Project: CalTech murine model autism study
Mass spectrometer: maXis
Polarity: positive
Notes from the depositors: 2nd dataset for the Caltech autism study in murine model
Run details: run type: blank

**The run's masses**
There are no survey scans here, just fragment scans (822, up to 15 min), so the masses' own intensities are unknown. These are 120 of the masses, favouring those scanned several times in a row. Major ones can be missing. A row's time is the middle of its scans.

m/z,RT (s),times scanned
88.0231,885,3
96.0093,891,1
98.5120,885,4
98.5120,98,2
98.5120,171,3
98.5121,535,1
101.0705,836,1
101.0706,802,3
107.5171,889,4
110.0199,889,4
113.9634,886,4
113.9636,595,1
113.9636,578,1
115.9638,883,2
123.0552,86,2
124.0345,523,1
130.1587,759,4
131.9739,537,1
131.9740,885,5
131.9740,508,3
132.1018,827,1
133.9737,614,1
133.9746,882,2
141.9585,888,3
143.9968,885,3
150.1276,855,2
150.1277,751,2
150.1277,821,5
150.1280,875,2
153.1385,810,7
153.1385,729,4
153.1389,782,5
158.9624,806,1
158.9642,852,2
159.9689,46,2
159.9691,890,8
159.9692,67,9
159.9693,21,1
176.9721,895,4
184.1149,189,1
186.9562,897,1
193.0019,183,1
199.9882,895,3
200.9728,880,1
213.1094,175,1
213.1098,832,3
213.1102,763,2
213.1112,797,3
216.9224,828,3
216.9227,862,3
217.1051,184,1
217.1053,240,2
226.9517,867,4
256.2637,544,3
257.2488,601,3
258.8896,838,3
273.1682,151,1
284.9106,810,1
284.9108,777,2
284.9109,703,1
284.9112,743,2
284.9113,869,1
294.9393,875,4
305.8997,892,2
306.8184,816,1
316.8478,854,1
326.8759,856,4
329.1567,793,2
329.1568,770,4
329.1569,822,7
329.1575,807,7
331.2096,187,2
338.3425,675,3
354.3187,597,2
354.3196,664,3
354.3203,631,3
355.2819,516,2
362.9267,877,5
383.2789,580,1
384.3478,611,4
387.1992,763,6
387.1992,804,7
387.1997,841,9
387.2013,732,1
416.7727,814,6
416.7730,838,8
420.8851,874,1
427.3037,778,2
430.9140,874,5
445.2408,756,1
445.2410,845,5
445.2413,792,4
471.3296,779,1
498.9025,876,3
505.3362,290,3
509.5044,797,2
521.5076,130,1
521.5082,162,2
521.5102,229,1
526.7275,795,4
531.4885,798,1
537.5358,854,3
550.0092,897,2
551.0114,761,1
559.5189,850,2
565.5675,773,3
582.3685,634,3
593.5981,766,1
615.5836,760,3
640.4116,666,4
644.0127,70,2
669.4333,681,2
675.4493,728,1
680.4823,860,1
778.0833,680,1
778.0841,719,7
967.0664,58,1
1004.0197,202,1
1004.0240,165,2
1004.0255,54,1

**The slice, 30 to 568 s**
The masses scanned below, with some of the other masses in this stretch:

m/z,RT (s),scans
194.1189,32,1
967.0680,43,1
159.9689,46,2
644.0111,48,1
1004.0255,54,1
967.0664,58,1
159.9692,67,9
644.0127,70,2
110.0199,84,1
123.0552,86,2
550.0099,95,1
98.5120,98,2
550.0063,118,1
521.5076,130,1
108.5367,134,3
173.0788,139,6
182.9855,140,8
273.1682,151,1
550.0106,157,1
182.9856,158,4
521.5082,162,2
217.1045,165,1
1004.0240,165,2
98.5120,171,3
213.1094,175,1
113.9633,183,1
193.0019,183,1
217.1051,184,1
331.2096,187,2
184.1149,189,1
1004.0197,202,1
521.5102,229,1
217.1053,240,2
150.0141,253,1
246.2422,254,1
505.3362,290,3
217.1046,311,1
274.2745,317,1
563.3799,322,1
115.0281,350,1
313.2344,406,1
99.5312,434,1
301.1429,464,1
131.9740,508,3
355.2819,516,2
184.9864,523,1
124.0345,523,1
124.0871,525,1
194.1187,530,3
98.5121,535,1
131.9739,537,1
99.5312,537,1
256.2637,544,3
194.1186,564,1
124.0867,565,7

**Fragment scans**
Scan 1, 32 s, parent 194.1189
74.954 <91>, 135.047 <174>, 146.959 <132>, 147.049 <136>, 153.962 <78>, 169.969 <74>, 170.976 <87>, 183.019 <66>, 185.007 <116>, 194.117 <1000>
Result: Tentative composition C11H16NO2+. A better scan would help confirm this.

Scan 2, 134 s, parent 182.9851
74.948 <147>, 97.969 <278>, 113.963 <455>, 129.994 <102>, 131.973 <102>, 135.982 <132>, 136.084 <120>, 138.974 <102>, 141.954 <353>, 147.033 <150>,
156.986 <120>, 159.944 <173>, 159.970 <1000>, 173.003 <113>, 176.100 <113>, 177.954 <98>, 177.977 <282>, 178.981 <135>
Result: Reads as inorganic or metal-containing ion. Estimated probability 0.80.

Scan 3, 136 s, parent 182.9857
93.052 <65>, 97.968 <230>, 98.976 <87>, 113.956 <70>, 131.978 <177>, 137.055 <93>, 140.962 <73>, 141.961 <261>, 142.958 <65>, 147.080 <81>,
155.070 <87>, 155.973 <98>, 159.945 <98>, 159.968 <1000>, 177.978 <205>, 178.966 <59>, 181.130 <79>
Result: Reads as inorganic or metal-containing ion. Estimated probability 0.80.

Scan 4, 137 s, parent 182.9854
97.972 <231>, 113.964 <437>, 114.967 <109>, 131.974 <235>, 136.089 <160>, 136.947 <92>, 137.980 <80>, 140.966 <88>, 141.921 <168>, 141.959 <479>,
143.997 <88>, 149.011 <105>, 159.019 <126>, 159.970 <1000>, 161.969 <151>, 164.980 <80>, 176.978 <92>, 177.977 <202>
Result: Reads as inorganic or metal-containing ion. Estimated probability 0.80.

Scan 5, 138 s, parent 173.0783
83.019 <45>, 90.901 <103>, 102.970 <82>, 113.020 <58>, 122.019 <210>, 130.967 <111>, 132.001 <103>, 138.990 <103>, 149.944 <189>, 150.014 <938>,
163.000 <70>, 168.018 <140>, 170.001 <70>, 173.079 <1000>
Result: Tentative composition C6H14NaO4+. This spectrum alone may not be enough to confirm it. Much of the strong signal is not assigned to this ion.

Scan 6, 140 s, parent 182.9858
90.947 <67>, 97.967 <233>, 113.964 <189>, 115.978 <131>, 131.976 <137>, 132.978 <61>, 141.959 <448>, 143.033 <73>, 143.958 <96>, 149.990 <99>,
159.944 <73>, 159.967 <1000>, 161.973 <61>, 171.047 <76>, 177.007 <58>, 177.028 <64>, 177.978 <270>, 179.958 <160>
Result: Reads as inorganic or metal-containing ion. Estimated probability 0.80.

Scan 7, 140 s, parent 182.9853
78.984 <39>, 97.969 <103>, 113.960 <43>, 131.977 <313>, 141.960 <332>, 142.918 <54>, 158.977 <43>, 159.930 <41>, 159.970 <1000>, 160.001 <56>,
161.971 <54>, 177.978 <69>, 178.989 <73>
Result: Reads as inorganic or metal-containing ion. Estimated probability 0.80.

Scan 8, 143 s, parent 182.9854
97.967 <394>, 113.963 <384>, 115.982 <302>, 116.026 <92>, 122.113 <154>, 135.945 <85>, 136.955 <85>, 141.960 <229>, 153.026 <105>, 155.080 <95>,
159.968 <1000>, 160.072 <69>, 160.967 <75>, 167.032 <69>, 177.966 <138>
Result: Reads as inorganic or metal-containing ion. Estimated probability 0.80.

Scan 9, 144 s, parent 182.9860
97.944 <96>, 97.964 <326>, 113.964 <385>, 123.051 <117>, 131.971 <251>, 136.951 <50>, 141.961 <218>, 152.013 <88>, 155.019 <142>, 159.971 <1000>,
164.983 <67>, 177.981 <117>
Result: Reads as inorganic or metal-containing ion. Estimated probability 0.80.

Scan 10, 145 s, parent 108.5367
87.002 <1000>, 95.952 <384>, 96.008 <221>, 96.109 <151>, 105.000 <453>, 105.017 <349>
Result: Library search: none. No formula scored well.

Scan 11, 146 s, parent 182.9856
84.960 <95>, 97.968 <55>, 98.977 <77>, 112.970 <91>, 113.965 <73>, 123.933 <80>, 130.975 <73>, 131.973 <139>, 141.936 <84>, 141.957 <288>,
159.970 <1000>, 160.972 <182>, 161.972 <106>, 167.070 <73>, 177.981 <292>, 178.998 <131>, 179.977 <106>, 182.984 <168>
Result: Reads as inorganic or metal-containing ion. Estimated probability 0.80.

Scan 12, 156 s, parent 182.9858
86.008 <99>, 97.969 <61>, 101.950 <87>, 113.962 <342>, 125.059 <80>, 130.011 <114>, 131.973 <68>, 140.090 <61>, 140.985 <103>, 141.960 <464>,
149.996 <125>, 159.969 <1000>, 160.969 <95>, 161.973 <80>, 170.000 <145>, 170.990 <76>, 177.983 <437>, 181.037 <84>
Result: Reads as inorganic or metal-containing ion. Estimated probability 0.80.

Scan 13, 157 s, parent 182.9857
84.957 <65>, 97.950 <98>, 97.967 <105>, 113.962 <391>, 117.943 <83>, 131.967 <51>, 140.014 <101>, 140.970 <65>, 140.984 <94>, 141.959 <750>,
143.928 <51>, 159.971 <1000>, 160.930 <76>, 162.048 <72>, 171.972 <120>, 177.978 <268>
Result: Reads as inorganic or metal-containing ion. Estimated probability 0.80.

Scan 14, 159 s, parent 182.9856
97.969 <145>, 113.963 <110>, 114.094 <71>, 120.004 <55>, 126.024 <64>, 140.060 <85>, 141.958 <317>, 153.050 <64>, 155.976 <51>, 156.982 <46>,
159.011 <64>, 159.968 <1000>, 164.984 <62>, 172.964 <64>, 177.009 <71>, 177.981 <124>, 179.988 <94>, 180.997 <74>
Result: Reads as inorganic or metal-containing ion. Estimated probability 0.80.

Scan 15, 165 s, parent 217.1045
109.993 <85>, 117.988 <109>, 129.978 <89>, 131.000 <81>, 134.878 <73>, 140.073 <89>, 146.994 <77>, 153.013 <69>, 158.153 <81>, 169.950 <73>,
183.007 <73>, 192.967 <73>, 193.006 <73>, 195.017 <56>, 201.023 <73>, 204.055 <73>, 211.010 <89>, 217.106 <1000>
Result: Tentative composition C9H14N4NaO+. A better scan would help confirm this.

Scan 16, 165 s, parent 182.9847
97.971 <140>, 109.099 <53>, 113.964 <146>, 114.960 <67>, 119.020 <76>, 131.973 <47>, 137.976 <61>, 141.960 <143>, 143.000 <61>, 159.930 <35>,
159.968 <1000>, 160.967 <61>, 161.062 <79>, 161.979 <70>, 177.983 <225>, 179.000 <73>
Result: Reads as inorganic or metal-containing ion. Estimated probability 0.80.

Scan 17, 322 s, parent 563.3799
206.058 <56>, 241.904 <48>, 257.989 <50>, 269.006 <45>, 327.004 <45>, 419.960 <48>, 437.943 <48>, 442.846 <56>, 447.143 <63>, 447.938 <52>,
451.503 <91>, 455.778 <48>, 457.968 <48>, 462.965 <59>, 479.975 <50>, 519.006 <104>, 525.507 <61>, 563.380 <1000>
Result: Tentative composition C26H57N2NaO7P+. This ion alone may not settle the call.

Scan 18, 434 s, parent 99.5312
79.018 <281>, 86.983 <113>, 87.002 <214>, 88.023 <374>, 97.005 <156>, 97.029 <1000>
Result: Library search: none. No formula scored well.

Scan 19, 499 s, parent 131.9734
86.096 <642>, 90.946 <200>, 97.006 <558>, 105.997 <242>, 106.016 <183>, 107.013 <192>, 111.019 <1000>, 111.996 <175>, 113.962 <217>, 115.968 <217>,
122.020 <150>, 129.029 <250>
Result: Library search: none. No formula scored well. Neutral losses: H2O to 113.962.

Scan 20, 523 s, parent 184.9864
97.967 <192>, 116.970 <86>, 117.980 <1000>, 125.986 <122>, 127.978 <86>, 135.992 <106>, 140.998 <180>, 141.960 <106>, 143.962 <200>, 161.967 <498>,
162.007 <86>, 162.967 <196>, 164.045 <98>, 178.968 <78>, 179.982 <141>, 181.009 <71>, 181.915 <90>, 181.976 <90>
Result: Reads as inorganic or metal-containing ion. Estimated probability 0.80.

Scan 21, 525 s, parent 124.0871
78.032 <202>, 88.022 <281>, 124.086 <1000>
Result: Ion formula C6H10N3+; adduct and structure open. A better scan would help confirm this.

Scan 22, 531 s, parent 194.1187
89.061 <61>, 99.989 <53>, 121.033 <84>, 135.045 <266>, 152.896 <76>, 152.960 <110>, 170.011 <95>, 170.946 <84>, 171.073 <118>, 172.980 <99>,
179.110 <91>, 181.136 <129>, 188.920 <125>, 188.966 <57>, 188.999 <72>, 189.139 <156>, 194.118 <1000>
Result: Tentative composition C11H16NO2+. A better scan would help confirm this.

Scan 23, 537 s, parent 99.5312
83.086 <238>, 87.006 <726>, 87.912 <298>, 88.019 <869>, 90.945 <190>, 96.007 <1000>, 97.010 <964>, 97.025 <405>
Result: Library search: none. No formula scored well.

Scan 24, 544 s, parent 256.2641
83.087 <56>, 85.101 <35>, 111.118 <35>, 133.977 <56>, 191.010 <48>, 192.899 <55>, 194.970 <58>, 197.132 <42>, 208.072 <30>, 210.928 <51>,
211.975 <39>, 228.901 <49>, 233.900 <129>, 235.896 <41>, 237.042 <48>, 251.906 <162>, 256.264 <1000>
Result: Tentative composition C16H34NO+. A better scan would help confirm this.

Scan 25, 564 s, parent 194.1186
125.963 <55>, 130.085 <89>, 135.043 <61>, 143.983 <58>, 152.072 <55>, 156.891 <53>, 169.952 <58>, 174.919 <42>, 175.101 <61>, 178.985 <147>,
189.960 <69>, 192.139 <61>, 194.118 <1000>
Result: Tentative composition C11H16NO2+. A better scan would help confirm this.

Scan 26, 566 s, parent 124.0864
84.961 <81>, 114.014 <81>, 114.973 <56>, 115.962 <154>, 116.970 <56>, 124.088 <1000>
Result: Tentative composition C6H10N3+. A better scan would help confirm this.

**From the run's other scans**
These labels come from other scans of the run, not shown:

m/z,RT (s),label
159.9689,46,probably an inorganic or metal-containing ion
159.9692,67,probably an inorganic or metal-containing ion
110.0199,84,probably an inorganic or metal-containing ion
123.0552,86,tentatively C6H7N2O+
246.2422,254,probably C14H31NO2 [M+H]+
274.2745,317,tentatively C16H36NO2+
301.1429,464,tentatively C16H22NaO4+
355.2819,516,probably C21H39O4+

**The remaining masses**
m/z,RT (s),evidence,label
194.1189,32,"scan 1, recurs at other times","tentatively C11H16NO2+ (perhaps background, or a peak's tail)"
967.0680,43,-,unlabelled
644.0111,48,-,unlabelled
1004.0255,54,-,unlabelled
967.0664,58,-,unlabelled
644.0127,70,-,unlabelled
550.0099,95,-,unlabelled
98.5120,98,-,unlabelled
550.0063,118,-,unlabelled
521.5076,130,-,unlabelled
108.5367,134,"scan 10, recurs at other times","unlabelled (perhaps background, or a peak's tail)"
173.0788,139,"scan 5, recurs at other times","tentatively C6H14NaO4+ (the spectrum may be mixed) (perhaps background, or a peak's tail)"
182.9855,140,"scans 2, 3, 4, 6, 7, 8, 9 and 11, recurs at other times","probably an inorganic or metal-containing ion (perhaps background, or a peak's tail)"
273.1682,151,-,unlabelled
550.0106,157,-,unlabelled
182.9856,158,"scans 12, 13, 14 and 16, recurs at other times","probably an inorganic or metal-containing ion (perhaps background, or a peak's tail)"
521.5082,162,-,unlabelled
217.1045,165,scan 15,tentatively C9H14N4NaO+
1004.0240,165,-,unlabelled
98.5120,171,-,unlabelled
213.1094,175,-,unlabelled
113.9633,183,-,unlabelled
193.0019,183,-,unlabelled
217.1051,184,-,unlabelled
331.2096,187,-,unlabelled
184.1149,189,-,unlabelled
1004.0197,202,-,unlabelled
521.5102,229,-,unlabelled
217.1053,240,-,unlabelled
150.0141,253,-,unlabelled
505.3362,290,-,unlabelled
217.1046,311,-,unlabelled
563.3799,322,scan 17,tentatively C26H57N2NaO7P+
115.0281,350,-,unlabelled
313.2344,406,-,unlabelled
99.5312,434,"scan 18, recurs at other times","unlabelled (perhaps background, or a peak's tail)"
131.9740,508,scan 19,unlabelled
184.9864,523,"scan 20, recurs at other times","probably an inorganic or metal-containing ion (perhaps background, or a peak's tail)"
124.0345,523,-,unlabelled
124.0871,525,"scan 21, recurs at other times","probably C6H10N3+ (perhaps background, or a peak's tail)"
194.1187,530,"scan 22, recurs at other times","tentatively C11H16NO2+ (perhaps background, or a peak's tail)"
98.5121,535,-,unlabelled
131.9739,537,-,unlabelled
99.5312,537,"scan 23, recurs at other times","unlabelled (perhaps background, or a peak's tail)"
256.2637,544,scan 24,tentatively C16H34NO+
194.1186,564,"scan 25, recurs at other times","tentatively C11H16NO2+ (perhaps background, or a peak's tail)"
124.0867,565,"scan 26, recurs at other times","tentatively C6H10N3+ (perhaps background, or a peak's tail)"